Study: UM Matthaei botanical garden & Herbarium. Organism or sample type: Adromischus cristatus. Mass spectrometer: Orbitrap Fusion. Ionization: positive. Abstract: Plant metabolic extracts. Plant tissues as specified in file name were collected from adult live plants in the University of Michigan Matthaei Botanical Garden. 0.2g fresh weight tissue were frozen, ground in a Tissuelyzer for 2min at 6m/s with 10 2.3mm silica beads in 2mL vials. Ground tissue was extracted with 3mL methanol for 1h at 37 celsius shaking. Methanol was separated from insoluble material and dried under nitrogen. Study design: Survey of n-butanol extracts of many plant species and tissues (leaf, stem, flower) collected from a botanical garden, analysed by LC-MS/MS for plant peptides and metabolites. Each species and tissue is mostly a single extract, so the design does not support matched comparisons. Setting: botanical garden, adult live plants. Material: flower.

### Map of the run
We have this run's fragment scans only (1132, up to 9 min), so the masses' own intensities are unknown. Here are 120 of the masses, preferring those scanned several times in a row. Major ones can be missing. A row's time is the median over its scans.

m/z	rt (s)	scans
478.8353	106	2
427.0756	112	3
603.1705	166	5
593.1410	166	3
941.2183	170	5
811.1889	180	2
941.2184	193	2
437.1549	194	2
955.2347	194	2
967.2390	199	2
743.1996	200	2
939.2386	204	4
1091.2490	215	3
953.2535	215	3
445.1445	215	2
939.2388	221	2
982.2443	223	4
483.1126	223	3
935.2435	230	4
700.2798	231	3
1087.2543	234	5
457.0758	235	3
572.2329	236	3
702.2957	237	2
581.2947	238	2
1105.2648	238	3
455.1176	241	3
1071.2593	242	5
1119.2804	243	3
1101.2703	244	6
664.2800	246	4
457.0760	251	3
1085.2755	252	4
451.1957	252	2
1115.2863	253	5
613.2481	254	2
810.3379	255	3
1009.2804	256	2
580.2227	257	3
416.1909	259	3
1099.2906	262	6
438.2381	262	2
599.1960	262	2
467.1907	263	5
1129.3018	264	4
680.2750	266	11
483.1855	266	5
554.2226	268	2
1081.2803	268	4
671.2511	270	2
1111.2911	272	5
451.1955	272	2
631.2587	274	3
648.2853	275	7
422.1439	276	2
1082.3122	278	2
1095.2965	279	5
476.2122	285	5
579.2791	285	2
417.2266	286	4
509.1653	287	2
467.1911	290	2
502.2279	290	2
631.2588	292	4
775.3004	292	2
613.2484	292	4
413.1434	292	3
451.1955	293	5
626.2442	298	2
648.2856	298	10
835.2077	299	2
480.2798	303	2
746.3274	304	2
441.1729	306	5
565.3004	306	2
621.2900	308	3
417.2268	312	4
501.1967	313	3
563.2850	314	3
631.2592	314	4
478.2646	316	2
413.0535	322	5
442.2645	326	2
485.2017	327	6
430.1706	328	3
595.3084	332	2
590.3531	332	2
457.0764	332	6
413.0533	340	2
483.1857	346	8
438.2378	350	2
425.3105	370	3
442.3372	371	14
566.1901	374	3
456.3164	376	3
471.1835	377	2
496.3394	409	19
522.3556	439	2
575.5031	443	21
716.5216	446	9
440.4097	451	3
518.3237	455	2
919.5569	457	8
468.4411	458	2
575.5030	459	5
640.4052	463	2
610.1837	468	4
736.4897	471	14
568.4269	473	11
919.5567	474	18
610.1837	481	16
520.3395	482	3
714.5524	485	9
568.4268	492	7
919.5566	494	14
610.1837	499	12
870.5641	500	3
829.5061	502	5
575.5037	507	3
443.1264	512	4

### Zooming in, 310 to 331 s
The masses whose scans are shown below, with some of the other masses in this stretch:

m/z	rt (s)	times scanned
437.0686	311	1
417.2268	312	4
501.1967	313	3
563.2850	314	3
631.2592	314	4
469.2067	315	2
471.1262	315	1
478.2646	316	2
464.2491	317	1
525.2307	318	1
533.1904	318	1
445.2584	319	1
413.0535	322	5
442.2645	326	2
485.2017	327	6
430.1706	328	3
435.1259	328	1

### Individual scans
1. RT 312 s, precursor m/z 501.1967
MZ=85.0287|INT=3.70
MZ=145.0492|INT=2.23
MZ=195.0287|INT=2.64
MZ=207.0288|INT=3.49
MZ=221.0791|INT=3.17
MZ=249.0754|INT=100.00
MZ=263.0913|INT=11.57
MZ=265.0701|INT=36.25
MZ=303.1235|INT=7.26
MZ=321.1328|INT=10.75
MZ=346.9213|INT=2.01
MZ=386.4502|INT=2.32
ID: Likely formula C23H32O12 ([M+H]+, ion C23H33O12+).
Peak assignments: 249.0754: C13H13O5+; 263.0913: C14H15O5+; 265.0701: C13H13O6+; 303.1235: C17H19O5+ (loss of C6H14O7); 321.1328: C17H21O6+ (loss of C6H12O6)

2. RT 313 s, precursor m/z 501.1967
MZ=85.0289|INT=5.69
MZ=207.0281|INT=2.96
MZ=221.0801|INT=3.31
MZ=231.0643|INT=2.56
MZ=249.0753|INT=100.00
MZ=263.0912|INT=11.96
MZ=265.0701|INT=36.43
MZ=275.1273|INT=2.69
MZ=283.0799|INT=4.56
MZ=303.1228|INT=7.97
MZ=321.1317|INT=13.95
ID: Likely formula C23H32O12 ([M+H]+, ion C23H33O12+).
Peak assignments: 85.0289: C4H5O2+; 249.0753: C13H13O5+; 263.0912: C14H15O5+; 265.0701: C13H13O6+; 303.1228: C17H19O5+ (loss of C6H14O7)

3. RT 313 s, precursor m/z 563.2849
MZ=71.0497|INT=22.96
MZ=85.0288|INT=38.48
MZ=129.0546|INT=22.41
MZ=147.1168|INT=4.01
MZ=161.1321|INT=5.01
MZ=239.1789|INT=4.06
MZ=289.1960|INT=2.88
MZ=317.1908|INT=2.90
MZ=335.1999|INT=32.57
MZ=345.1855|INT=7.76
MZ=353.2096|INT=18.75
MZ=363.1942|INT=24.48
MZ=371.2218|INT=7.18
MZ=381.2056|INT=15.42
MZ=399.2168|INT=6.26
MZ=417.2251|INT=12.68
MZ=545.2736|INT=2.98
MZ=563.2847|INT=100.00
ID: [M+H]+ of C30H42O10; a weak lead is CC1OC(OC2CCC3(C=O)C4CCC5(C)C(c6ccc(=O)oc6)CCC5(O)C4CCC3(O)C2)C(O)C(O)C1O or something close to it.
Peak assignments: 71.0497: C4H7O+; 85.0288: C4H5O2+; 129.0546: C6H9O3+; 147.1168: C11H15+; 161.1321: C12H17+; 239.1789: C18H23+; 289.1960: C22H25+; 335.1999: C23H27O2+; 371.2218: C23H31O4+ (loss of C7H12O6); 381.2056: C24H29O4+ (loss of C6H14O6); 399.2168: C24H31O5+ (loss of C6H12O5); 545.2736: C30H41O9+ (loss of H2O); 563.2847: C30H43O10+ (precursor)
Chance of each structure for C30H42O10 [M+H]+: 35% CC1OC(OC2CCC3(C=O)C4CCC5(C)C(c6ccc(=O)oc6)CCC5(O)C4CCC3(O)C2)C(O)C(O)C1O; 65% something else

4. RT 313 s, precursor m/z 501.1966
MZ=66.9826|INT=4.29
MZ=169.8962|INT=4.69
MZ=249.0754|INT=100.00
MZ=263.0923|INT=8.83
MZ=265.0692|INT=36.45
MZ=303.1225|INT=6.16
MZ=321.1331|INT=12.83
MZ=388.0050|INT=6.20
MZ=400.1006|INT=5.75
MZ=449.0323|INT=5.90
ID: Likely formula C23H32O12 ([M+H]+, ion C23H33O12+).
Peak assignments: 249.0754: C13H13O5+; 263.0923: C14H15O5+; 303.1225: C17H19O5+ (loss of C6H14O7); 321.1331: C17H21O6+ (loss of C6H12O6)

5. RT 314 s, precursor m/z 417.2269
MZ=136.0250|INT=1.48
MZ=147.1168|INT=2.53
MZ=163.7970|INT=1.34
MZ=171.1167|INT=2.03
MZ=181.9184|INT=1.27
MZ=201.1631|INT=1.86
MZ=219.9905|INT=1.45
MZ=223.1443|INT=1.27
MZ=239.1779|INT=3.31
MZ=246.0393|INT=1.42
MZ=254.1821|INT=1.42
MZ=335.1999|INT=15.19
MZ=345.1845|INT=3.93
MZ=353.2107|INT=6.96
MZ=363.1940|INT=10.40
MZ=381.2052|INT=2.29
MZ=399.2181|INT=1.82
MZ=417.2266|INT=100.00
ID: Likely formula C24H32O6 ([M+H]+, ion C24H33O6+). Class: Steroids and steroid derivatives.
Peak assignments: 147.1168: C11H15+; 171.1167: C13H15+; 201.1631: C15H21+; 335.1999: C23H27O2+; 345.1845: C24H25O2+; 353.2107: C23H29O3+ (loss of CH2O2 + H2O); 381.2052: C24H29O4+ (loss of 2 H2O); 417.2266: C24H33O6+ (precursor)
Chance of each structure for C24H32O6 [M+H]+: 48% Hellebrigenin, CC12CCC3C(CCC4(O)CC(O)CCC34C=O)C1(O)CCC2c1ccc(=O)oc1; 15% Arenobufagin, CC12CCC(O)CC1CCC1C2C(O)C(=O)C2(C)C(c3ccc(=O)oc3)CCC12O; 9% CC12CCC3C(CCC4CC(O)CCC43C=O)C1(O)CC(O)C2c1ccc(=O)oc1; 5% Desacetylcinobufotalin, CC12CCC(O)CC1(O)CCC1C2CCC2(C)C(c3ccc(=O)oc3)C(O)C3OC132; 23% something else

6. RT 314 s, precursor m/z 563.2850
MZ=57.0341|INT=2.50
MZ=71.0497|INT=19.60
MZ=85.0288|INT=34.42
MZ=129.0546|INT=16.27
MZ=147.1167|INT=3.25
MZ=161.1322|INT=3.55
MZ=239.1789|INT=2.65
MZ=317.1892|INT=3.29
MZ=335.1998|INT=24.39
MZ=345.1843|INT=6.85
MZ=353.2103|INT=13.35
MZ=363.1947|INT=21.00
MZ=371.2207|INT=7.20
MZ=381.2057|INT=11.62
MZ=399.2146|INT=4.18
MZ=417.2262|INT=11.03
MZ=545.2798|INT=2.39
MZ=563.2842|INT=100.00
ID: [M+H]+ of C30H42O10; a weak lead is CC1OC(OC2CCC3(C=O)C4CCC5(C)C(c6ccc(=O)oc6)CCC5(O)C4CCC3(O)C2)C(O)C(O)C1O or something close to it.
Peak assignments: 57.0341: C3H5O+; 71.0497: C4H7O+; 85.0288: C4H5O2+; 129.0546: C6H9O3+; 147.1167: C11H15+; 161.1322: C12H17+; 239.1789: C18H23+; 335.1998: C23H27O2+; 353.2103: C23H29O3+; 371.2207: C23H31O4+ (loss of C7H12O6); 381.2057: C24H29O4+ (loss of C6H14O6); 417.2262: C24H33O6+ (loss of C6H10O4); 563.2842: C30H43O10+ (precursor)
Chance of each structure for C30H42O10 [M+H]+: 35% CC1OC(OC2CCC3(C=O)C4CCC5(C)C(c6ccc(=O)oc6)CCC5(O)C4CCC3(O)C2)C(O)C(O)C1O; 65% something else

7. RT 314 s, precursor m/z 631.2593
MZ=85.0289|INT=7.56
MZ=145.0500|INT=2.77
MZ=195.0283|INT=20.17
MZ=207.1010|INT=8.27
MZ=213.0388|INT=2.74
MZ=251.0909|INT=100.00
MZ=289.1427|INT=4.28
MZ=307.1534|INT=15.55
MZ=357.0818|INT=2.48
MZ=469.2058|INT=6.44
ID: Likely formula C29H42O15 ([M+H]+, ion C29H43O15+).
Peak assignments: 85.0289: C4H5O2+; 195.0283: C9H7O5+; 207.1010: C12H15O3+; 251.0909: C13H15O5+; 289.1427: C17H21O4+; 307.1534: C17H23O5+; 469.2058: C23H33O10+ (loss of C6H10O5)

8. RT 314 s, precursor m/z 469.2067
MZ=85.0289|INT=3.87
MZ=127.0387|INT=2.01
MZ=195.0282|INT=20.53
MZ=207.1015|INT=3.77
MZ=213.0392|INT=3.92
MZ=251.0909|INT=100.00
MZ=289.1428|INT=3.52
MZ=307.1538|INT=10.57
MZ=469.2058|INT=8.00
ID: Tentative composition C23H33O10+.
Peak assignments: 195.0282: C9H7O5+; 251.0909: C13H15O5+; 307.1538: C17H23O5+ (loss of C6H10O5); 469.2058: C23H33O10+ (precursor)

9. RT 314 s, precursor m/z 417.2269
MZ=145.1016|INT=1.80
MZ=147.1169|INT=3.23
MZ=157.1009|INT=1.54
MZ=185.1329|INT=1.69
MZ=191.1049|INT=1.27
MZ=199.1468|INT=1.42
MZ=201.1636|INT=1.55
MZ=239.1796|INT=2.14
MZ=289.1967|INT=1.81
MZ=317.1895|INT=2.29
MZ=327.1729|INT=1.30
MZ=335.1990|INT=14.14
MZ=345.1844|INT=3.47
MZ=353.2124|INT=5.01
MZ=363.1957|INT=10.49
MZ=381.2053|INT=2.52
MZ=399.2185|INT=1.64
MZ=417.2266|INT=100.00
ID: Likely formula C24H32O6 ([M+H]+, ion C24H33O6+).
Peak assignments: 145.1016: C11H13+; 147.1169: C11H15+; 157.1009: C12H13+; 185.1329: C14H17+; 201.1636: C15H21+; 239.1796: C18H23+ (loss of C6H10O6); 317.1895: C23H25O+; 345.1844: C24H25O2+; 363.1957: C24H27O3+ (loss of 3 H2O); 381.2053: C24H29O4+ (loss of 2 H2O); 417.2266: C24H33O6+ (precursor)
Chance of each structure for C24H32O6 [M+H]+: 48% Hellebrigenin, CC12CCC3C(CCC4(O)CC(O)CCC34C=O)C1(O)CCC2c1ccc(=O)oc1; 15% Arenobufagin, CC12CCC(O)CC1CCC1C2C(O)C(=O)C2(C)C(c3ccc(=O)oc3)CCC12O; 9% CC12CCC3C(CCC4CC(O)CCC43C=O)C1(O)CC(O)C2c1ccc(=O)oc1; 5% Desacetylcinobufotalin, CC12CCC(O)CC1(O)CCC1C2CCC2(C)C(c3ccc(=O)oc3)C(O)C3OC132; 23% something else

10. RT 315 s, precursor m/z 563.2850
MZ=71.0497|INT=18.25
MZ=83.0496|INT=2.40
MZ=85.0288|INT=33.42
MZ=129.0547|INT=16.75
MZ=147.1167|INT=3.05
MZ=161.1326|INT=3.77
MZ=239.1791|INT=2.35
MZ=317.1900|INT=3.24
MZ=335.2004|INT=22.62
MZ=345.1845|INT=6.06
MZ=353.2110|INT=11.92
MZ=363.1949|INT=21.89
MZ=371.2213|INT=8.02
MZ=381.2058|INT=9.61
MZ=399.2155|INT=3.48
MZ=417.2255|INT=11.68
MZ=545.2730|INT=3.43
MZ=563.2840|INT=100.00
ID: [M+H]+ of C30H42O10; a weak lead is CC1OC(OC2CCC3(C=O)C4CCC5(C)C(c6ccc(=O)oc6)CCC5(O)C4CCC3(O)C2)C(O)C(O)C1O or something close to it. Class: Steroids and steroid derivatives.
Peak assignments: 71.0497: C4H7O+; 83.0496: C5H7O+; 85.0288: C4H5O2+; 129.0547: C6H9O3+; 147.1167: C11H15+; 161.1326: C12H17+; 239.1791: C18H23+; 335.2004: C23H27O2+; 353.2110: C23H29O3+; 371.2213: C23H31O4+ (loss of C7H12O6); 381.2058: C24H29O4+ (loss of C6H14O6); 399.2155: C24H31O5+ (loss of C6H12O5); 545.2730: C30H41O9+ (loss of H2O); 563.2840: C30H43O10+ (precursor)
Chance of each structure for C30H42O10 [M+H]+: 35% CC1OC(OC2CCC3(C=O)C4CCC5(C)C(c6ccc(=O)oc6)CCC5(O)C4CCC3(O)C2)C(O)C(O)C1O; 65% something else

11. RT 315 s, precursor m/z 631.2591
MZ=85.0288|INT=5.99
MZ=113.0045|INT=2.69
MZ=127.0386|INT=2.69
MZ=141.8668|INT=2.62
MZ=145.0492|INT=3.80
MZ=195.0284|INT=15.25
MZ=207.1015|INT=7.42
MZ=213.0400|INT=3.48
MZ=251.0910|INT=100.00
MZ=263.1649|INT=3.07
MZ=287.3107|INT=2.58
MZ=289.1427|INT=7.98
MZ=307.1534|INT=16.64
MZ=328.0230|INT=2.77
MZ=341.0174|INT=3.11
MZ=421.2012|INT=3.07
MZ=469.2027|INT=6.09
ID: Likely formula C29H42O15 ([M+H]+, ion C29H43O15+).
Peak assignments: 85.0288: C4H5O2+; 195.0284: C9H7O5+; 207.1015: C12H15O3+; 251.0910: C13H15O5+; 289.1427: C17H21O4+; 307.1534: C17H23O5+

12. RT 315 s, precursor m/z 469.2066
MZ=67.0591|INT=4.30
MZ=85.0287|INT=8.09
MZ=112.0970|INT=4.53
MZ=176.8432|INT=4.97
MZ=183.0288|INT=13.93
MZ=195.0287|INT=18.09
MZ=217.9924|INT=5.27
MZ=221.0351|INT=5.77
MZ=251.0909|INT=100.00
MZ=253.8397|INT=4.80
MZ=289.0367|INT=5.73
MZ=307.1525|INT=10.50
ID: Tentative composition C23H33O10+.
Peak assignments: 85.0287: C4H5O2+; 183.0288: C8H7O5+; 195.0287: C9H7O5+; 251.0909: C13H15O5+

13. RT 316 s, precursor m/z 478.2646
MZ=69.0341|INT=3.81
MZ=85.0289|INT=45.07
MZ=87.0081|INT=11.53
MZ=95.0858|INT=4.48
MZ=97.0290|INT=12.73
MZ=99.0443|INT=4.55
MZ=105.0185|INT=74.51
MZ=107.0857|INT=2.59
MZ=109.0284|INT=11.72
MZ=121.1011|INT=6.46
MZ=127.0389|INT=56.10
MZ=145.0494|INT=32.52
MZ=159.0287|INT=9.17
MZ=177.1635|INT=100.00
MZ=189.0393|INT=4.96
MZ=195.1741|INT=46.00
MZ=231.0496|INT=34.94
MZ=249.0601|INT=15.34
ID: Likely formula C22H36O10 ([M+NH4]+, ion C22H40NO10+).
Peak assignments: 85.0289: C4H5O2+; 87.0081: C3H3O3+; 95.0858: C7H11+; 97.0290: C5H5O2+; 99.0443: C5H7O2+; 105.0185: C3H5O4+; 109.0284: C6H5O2+; 121.1011: C9H13+; 127.0389: C6H7O3+; 145.0494: C6H9O4+; 159.0287: C6H7O5+; 177.1635: C13H21+; 189.0393: C7H9O6+; 195.1741: C13H23O+; 231.0496: C9H11O7+; 249.0601: C9H13O8+

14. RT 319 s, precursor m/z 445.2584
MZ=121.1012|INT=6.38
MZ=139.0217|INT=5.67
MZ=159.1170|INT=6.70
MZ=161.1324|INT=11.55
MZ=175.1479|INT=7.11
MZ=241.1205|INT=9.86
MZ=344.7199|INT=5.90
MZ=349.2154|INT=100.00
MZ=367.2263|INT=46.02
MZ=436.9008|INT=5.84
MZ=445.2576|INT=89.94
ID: Tentative composition C26H37O6+. Class: Steroids and steroid derivatives.
Peak assignments: 121.1012: C9H13+; 159.1170: C12H15+; 161.1324: C12H17+; 175.1479: C13H19+; 349.2154: C24H29O2+; 367.2263: C24H31O3+ (loss of C2H6O3); 445.2576: C26H37O6+ (precursor)
Chance of each structure for C26H36O6 [M+H]+: 22% CC(=O)OC1CCC2(C)C(CCC3C2CCC2(C)C(c4ccc(=O)oc4)CC(O)C32O)C1; 9% CC(=O)OC1CCC2(C)C(CCC3C2C(O)CC2(C)C(c4ccc(=O)oc4)CCC32O)C1; 5% Bufotalin, CC(=O)OC1CC2(O)C3CCC4CC(O)CCC4(C)C3CCC2(C)C1c1ccc(=O)oc1; 4% COC(=O)C1CC2(O)C3CCC4CC(O)CCC4(C)C3CCC2(C)C1c1ccc(=O)oc1; 60% something else

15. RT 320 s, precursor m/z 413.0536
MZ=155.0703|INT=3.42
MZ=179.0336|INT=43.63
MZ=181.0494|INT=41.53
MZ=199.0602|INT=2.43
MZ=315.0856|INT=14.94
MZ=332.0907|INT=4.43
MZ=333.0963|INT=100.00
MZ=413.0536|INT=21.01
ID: Precursor loses SO3 to 333.0963. Formula candidates: C17H17O10S+, score 0.86. The first would be C17H16O10S as [M+H]+. Under C17H17O10S+: fragment formulas: 333.0963 C17H17O7+, 315.0856 C17H15O6+, 181.0494 C9H9O4+, 179.0336 C9H7O4+. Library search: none.

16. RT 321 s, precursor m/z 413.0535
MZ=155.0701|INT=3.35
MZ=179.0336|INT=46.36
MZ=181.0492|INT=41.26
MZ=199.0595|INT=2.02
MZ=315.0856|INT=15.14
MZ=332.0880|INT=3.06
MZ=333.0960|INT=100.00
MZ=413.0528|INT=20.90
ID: Precursor loses SO3 to 333.0960. Formula candidates: C17H17O10S+, score 0.52. The first would be C17H16O10S as [M+H]+. Under C17H17O10S+: assigned ions: 333.0960 C17H17O7+, 315.0856 C17H15O6+, 181.0492 C9H9O4+, 179.0336 C9H7O4+. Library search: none.

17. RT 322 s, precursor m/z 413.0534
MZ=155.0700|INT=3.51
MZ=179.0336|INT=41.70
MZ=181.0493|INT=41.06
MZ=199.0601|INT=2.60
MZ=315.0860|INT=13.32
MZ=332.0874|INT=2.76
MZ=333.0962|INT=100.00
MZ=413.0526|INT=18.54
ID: Precursor loses SO3 to 333.0962. Formula candidates: C17H17O10S+, score 0.71. The first would be C17H16O10S as [M+H]+. Under C17H17O10S+: fragment formulas: 333.0962 C17H17O7+, 315.0860 C17H15O6+, 181.0493 C9H9O4+, 179.0336 C9H7O4+. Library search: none.

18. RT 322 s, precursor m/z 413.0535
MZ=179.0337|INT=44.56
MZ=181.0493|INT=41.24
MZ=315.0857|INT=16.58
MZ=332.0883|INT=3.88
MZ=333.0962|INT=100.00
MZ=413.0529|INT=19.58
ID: Ion C17H17O10S+; neutral C17H16O10S, RDBE 10; structure open.
Peak assignments: 179.0337: C9H7O4+; 181.0493: C9H9O4+; 315.0857: C17H15O6+ (loss of H2O4S); 333.0962: C17H17O7+ (loss of SO3); 413.0529: C17H17O10S+ (precursor)

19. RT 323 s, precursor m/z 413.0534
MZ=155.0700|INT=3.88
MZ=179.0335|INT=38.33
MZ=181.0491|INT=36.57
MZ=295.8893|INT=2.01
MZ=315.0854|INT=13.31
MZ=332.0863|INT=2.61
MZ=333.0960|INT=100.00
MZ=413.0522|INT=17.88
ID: Level 4: C17H16O10S | [M+H]+.
Peak assignments: 179.0335: C9H7O4+; 181.0491: C9H9O4+; 315.0854: C17H15O6+ (loss of H2O4S); 333.0960: C17H17O7+ (loss of SO3); 413.0522: C17H17O10S+ (precursor)

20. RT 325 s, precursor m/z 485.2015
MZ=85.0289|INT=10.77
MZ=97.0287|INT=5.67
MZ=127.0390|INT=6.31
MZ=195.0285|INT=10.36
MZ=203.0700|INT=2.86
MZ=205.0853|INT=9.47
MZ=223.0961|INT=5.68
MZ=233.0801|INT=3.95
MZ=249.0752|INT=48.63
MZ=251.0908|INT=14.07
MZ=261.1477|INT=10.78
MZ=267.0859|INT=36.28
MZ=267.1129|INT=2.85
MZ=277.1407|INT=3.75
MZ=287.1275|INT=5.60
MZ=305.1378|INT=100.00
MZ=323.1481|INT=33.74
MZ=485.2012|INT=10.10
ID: Tentative composition C23H33O11+.
Peak assignments: 85.0289: C4H5O2+; 97.0287: C5H5O2+; 127.0390: C6H7O3+; 195.0285: C9H7O5+; 205.0853: C12H13O3+; 223.0961: C12H15O4+; 249.0752: C13H13O5+; 251.0908: C13H15O5+; 261.1477: C16H21O3+; 267.0859: C13H15O6+; 287.1275: C17H19O4+ (loss of C6H14O7); 305.1378: C17H21O5+ (loss of C6H12O6); 323.1481: C17H23O6+ (loss of C6H10O5); 485.2012: C23H33O11+ (precursor)

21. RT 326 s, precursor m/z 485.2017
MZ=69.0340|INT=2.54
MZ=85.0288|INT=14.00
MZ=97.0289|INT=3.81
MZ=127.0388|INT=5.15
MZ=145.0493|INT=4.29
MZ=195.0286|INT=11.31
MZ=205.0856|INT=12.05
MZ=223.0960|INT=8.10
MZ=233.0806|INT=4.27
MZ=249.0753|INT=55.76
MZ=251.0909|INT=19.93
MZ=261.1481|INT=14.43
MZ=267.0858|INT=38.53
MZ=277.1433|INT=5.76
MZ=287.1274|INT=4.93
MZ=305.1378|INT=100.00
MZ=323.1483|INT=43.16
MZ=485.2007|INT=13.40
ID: Tentative composition C23H33O11+.
Peak assignments: 85.0288: C4H5O2+; 127.0388: C6H7O3+; 145.0493: C6H9O4+; 195.0286: C9H7O5+; 205.0856: C12H13O3+; 223.0960: C12H15O4+; 233.0806: C13H13O4+; 249.0753: C13H13O5+; 251.0909: C13H15O5+; 261.1481: C16H21O3+; 267.0858: C13H15O6+; 277.1433: C16H21O4+; 287.1274: C17H19O4+ (loss of C6H14O7); 305.1378: C17H21O5+ (loss of C6H12O6); 323.1483: C17H23O6+ (loss of C6H10O5); 485.2007: C23H33O11+ (precursor)

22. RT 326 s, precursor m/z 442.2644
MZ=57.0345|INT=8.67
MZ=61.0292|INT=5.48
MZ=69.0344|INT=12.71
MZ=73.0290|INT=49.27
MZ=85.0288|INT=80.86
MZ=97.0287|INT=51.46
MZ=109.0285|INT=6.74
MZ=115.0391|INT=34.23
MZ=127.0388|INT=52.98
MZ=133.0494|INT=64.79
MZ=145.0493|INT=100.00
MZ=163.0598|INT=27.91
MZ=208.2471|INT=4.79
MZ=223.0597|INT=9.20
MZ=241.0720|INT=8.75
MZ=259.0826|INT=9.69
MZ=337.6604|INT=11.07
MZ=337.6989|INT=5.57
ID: Neutral formula C19H36O10 ([M+NH4]+); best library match 2-octoxy-6-[[(2S,3R,4S,5R)-3,4,5-trihydroxyoxan-2-yl]oxymethyl]oxane-3,4,5-triol, SMILES O(CC1OC(OCCCCCCCC)C(O)C(O)C1O)C1OCC(O)C(O)C1O. A positional isomer or stereoisomer could give the same spectrum.
Peak assignments: 57.0345: C3H5O+; 61.0292: C2H5O2+; 69.0344: C4H5O+; 73.0290: C3H5O2+; 85.0288: C4H5O2+; 97.0287: C5H5O2+; 109.0285: C6H5O2+; 115.0391: C5H7O3+; 127.0388: C6H7O3+; 133.0494: C5H9O4+; 145.0493: C6H9O4+; 163.0598: C6H11O5+; 223.0597: C11H11O5+

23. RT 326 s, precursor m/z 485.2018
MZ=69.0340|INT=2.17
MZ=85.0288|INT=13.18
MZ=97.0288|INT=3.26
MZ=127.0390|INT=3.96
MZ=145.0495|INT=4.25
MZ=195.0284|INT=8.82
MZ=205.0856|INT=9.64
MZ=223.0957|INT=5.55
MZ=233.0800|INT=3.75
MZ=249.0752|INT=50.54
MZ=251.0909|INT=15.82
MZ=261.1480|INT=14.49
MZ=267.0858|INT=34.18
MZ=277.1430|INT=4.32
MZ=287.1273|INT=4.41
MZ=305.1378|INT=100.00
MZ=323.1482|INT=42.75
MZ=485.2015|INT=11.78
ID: Tentative composition C23H33O11+.
Peak assignments: 85.0288: C4H5O2+; 145.0495: C6H9O4+; 195.0284: C9H7O5+; 205.0856: C12H13O3+; 223.0957: C12H15O4+; 249.0752: C13H13O5+; 251.0909: C13H15O5+; 261.1480: C16H21O3+; 267.0858: C13H15O6+; 277.1430: C16H21O4+; 287.1273: C17H19O4+ (loss of C6H14O7); 305.1378: C17H21O5+ (loss of C6H12O6); 323.1482: C17H23O6+ (loss of C6H10O5); 485.2015: C23H33O11+ (precursor)

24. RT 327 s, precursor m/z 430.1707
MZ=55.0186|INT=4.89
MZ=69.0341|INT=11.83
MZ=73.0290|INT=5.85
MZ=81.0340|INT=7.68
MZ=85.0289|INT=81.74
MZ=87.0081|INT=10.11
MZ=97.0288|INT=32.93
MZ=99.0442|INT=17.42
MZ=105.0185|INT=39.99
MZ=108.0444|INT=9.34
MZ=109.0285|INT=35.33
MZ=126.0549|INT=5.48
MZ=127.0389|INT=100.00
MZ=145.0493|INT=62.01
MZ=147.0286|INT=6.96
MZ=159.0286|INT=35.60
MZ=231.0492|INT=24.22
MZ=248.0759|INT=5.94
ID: [M+NH4]+ of C19H24O10; a weak lead is C=CCc1ccc(OC2OC(COC(=O)CC(=O)O)C(O)C(O)C2O)c(OC)c1 or something close to it.
Peak assignments: 55.0186: C3H3O+; 69.0341: C4H5O+; 73.0290: C3H5O2+; 81.0340: C5H5O+; 85.0289: C4H5O2+; 87.0081: C3H3O3+; 97.0288: C5H5O2+; 99.0442: C5H7O2+; 105.0185: C3H5O4+; 109.0285: C6H5O2+; 127.0389: C6H7O3+; 145.0493: C6H9O4+; 147.0286: C5H7O5+; 159.0286: C6H7O5+; 231.0492: C9H11O7+ (loss of C10H17NO3); 248.0759: C9H14NO7+ (loss of C10H14O3)
Chance of each structure for C19H24O10 [M+NH4]+: 26% C=CCc1ccc(OC2OC(COC(=O)CC(=O)O)C(O)C(O)C2O)c(OC)c1; 74% something else

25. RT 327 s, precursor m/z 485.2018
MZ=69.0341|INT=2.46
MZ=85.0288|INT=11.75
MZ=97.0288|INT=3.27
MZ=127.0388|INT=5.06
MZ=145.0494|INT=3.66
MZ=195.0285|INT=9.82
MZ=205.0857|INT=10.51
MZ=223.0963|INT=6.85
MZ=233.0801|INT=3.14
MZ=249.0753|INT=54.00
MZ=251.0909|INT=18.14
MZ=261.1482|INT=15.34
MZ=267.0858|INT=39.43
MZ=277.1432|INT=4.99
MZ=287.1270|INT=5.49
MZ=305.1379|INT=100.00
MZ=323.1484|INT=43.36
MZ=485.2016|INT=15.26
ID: Tentative composition C23H33O11+.
Peak assignments: 85.0288: C4H5O2+; 127.0388: C6H7O3+; 195.0285: C9H7O5+; 205.0857: C12H13O3+; 223.0963: C12H15O4+; 249.0753: C13H13O5+; 251.0909: C13H15O5+; 261.1482: C16H21O3+; 267.0858: C13H15O6+; 277.1432: C16H21O4+; 287.1270: C17H19O4+ (loss of C6H14O7); 305.1379: C17H21O5+ (loss of C6H12O6); 323.1484: C17H23O6+ (loss of C6H10O5); 485.2016: C23H33O11+ (precursor)

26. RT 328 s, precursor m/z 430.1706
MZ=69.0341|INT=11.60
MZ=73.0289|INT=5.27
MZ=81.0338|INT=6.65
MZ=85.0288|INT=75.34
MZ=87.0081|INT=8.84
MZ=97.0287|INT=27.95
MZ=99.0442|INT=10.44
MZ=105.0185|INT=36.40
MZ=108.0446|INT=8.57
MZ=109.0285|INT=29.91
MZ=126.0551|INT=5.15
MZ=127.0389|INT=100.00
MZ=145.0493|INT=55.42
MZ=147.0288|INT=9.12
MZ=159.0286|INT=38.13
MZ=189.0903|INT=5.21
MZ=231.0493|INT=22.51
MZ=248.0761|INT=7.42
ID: [M+NH4]+ of C19H24O10; a weak lead is C=CCc1ccc(OC2OC(COC(=O)CC(=O)O)C(O)C(O)C2O)c(OC)c1 or something close to it.
Peak assignments: 69.0341: C4H5O+; 73.0289: C3H5O2+; 81.0338: C5H5O+; 85.0288: C4H5O2+; 87.0081: C3H3O3+; 97.0287: C5H5O2+; 99.0442: C5H7O2+; 105.0185: C3H5O4+; 109.0285: C6H5O2+; 127.0389: C6H7O3+; 145.0493: C6H9O4+; 147.0288: C5H7O5+; 159.0286: C6H7O5+; 189.0903: C12H13O2+; 231.0493: C9H11O7+ (loss of C10H17NO3); 248.0761: C9H14NO7+ (loss of C10H14O3)
Chance of each structure for C19H24O10 [M+NH4]+: 26% C=CCc1ccc(OC2OC(COC(=O)CC(=O)O)C(O)C(O)C2O)c(OC)c1; 74% something else

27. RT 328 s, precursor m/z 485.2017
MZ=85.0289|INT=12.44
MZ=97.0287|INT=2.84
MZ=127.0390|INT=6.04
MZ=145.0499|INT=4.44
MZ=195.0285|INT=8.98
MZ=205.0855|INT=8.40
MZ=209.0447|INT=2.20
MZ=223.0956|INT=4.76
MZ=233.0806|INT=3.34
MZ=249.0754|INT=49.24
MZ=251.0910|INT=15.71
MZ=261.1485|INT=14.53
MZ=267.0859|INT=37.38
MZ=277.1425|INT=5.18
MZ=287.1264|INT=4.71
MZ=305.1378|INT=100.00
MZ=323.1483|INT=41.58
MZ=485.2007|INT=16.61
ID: Tentative composition C23H33O11+.
Peak assignments: 85.0289: C4H5O2+; 127.0390: C6H7O3+; 145.0499: C6H9O4+; 195.0285: C9H7O5+; 205.0855: C12H13O3+; 223.0956: C12H15O4+; 249.0754: C13H13O5+; 251.0910: C13H15O5+; 261.1485: C16H21O3+; 267.0859: C13H15O6+; 277.1425: C16H21O4+; 305.1378: C17H21O5+ (loss of C6H12O6); 323.1483: C17H23O6+ (loss of C6H10O5); 485.2007: C23H33O11+ (precursor)

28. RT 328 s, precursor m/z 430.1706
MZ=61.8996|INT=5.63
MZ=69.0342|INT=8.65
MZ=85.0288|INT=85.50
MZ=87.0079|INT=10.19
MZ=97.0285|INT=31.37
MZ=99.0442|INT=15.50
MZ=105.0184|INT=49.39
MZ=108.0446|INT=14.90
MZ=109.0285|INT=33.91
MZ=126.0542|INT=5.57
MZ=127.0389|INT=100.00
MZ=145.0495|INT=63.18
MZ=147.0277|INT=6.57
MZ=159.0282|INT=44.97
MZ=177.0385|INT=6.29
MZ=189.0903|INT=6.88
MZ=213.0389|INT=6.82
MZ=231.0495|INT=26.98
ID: Likely formula C19H24O10 ([M+NH4]+, ion C19H28NO10+).
Peak assignments: 69.0342: C4H5O+; 85.0288: C4H5O2+; 87.0079: C3H3O3+; 97.0285: C5H5O2+; 99.0442: C5H7O2+; 105.0184: C3H5O4+; 109.0285: C6H5O2+; 127.0389: C6H7O3+; 145.0495: C6H9O4+; 159.0282: C6H7O5+; 177.0385: C6H9O6+; 189.0903: C12H13O2+; 213.0389: C9H9O6+; 231.0495: C9H11O7+ (loss of C10H17NO3)
Chance of each structure for C19H24O10 [M+NH4]+: 26% C=CCc1ccc(OC2OC(COC(=O)CC(=O)O)C(O)C(O)C2O)c(OC)c1; 74% something else

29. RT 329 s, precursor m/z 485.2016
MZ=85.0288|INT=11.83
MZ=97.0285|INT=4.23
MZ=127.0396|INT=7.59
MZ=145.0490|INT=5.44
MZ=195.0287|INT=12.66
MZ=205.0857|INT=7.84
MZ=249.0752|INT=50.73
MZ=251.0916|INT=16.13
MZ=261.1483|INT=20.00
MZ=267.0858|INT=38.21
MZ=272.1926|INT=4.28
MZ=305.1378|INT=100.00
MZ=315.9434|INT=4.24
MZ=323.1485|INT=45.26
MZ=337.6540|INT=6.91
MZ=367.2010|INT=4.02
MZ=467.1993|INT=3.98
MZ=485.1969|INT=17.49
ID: Tentative composition C23H33O11+.
Peak assignments: 85.0288: C4H5O2+; 97.0285: C5H5O2+; 127.0396: C6H7O3+; 145.0490: C6H9O4+; 195.0287: C9H7O5+; 205.0857: C12H13O3+; 249.0752: C13H13O5+; 251.0916: C13H15O5+; 261.1483: C16H21O3+; 267.0858: C13H15O6+; 305.1378: C17H21O5+ (loss of C6H12O6); 323.1485: C17H23O6+ (loss of C6H10O5); 485.1969: C23H33O11+ (precursor)

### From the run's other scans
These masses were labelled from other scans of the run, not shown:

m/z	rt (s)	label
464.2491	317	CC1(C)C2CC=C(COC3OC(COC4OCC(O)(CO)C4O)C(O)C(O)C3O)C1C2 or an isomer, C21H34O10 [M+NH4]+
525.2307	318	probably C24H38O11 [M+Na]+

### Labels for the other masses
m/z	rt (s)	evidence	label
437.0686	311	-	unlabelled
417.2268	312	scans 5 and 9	probably C24H32O6 [M+H]+
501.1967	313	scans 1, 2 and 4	probably C23H32O12 [M+H]+
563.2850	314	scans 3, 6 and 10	tentatively CC1OC(OC2CCC3(C=O)C4CCC5(C)C(c6ccc(=O)oc6)CCC5(O)C4CCC3(O)C2)C(O)C(O)C1O or an isomer, C30H42O10 [M+H]+
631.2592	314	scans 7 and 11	probably C29H42O15 [M+H]+
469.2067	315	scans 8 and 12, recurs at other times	tentatively C23H33O10+ (perhaps background, or a peak's tail)
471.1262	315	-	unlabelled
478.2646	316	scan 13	probably C22H36O10 [M+NH4]+
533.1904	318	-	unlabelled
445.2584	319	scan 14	tentatively C26H37O6+
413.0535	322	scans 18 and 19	probably C17H16O10S [M+H]+
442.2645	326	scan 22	putatively 2-octoxy-6-[[(2S,3R,4S,5R)-3,4,5-trihydroxyoxan-2-yl]oxymethyl]oxane-3,4,5-triol or an isomer, C19H36O10 [M+NH4]+
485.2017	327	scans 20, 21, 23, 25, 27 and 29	tentatively C23H33O11+
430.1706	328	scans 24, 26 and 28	tentatively C=CCc1ccc(OC2OC(COC(=O)CC(=O)O)C(O)C(O)C2O)c(OC)c1 or an isomer, C19H24O10 [M+NH4]+
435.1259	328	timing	probably [M+Na]+ of the molecule that gives 430.1706 (C19H24O10)

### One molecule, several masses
- At 328 s, 2 masses probably come from one molecule, tentatively C=CCc1ccc(OC2OC(COC(=O)CC(=O)O)C(O)C(O)C2O)c(OC)c1 or an isomer (C19H24O10): 430.1706 [M+NH4]+ and 435.1259 [M+Na]+.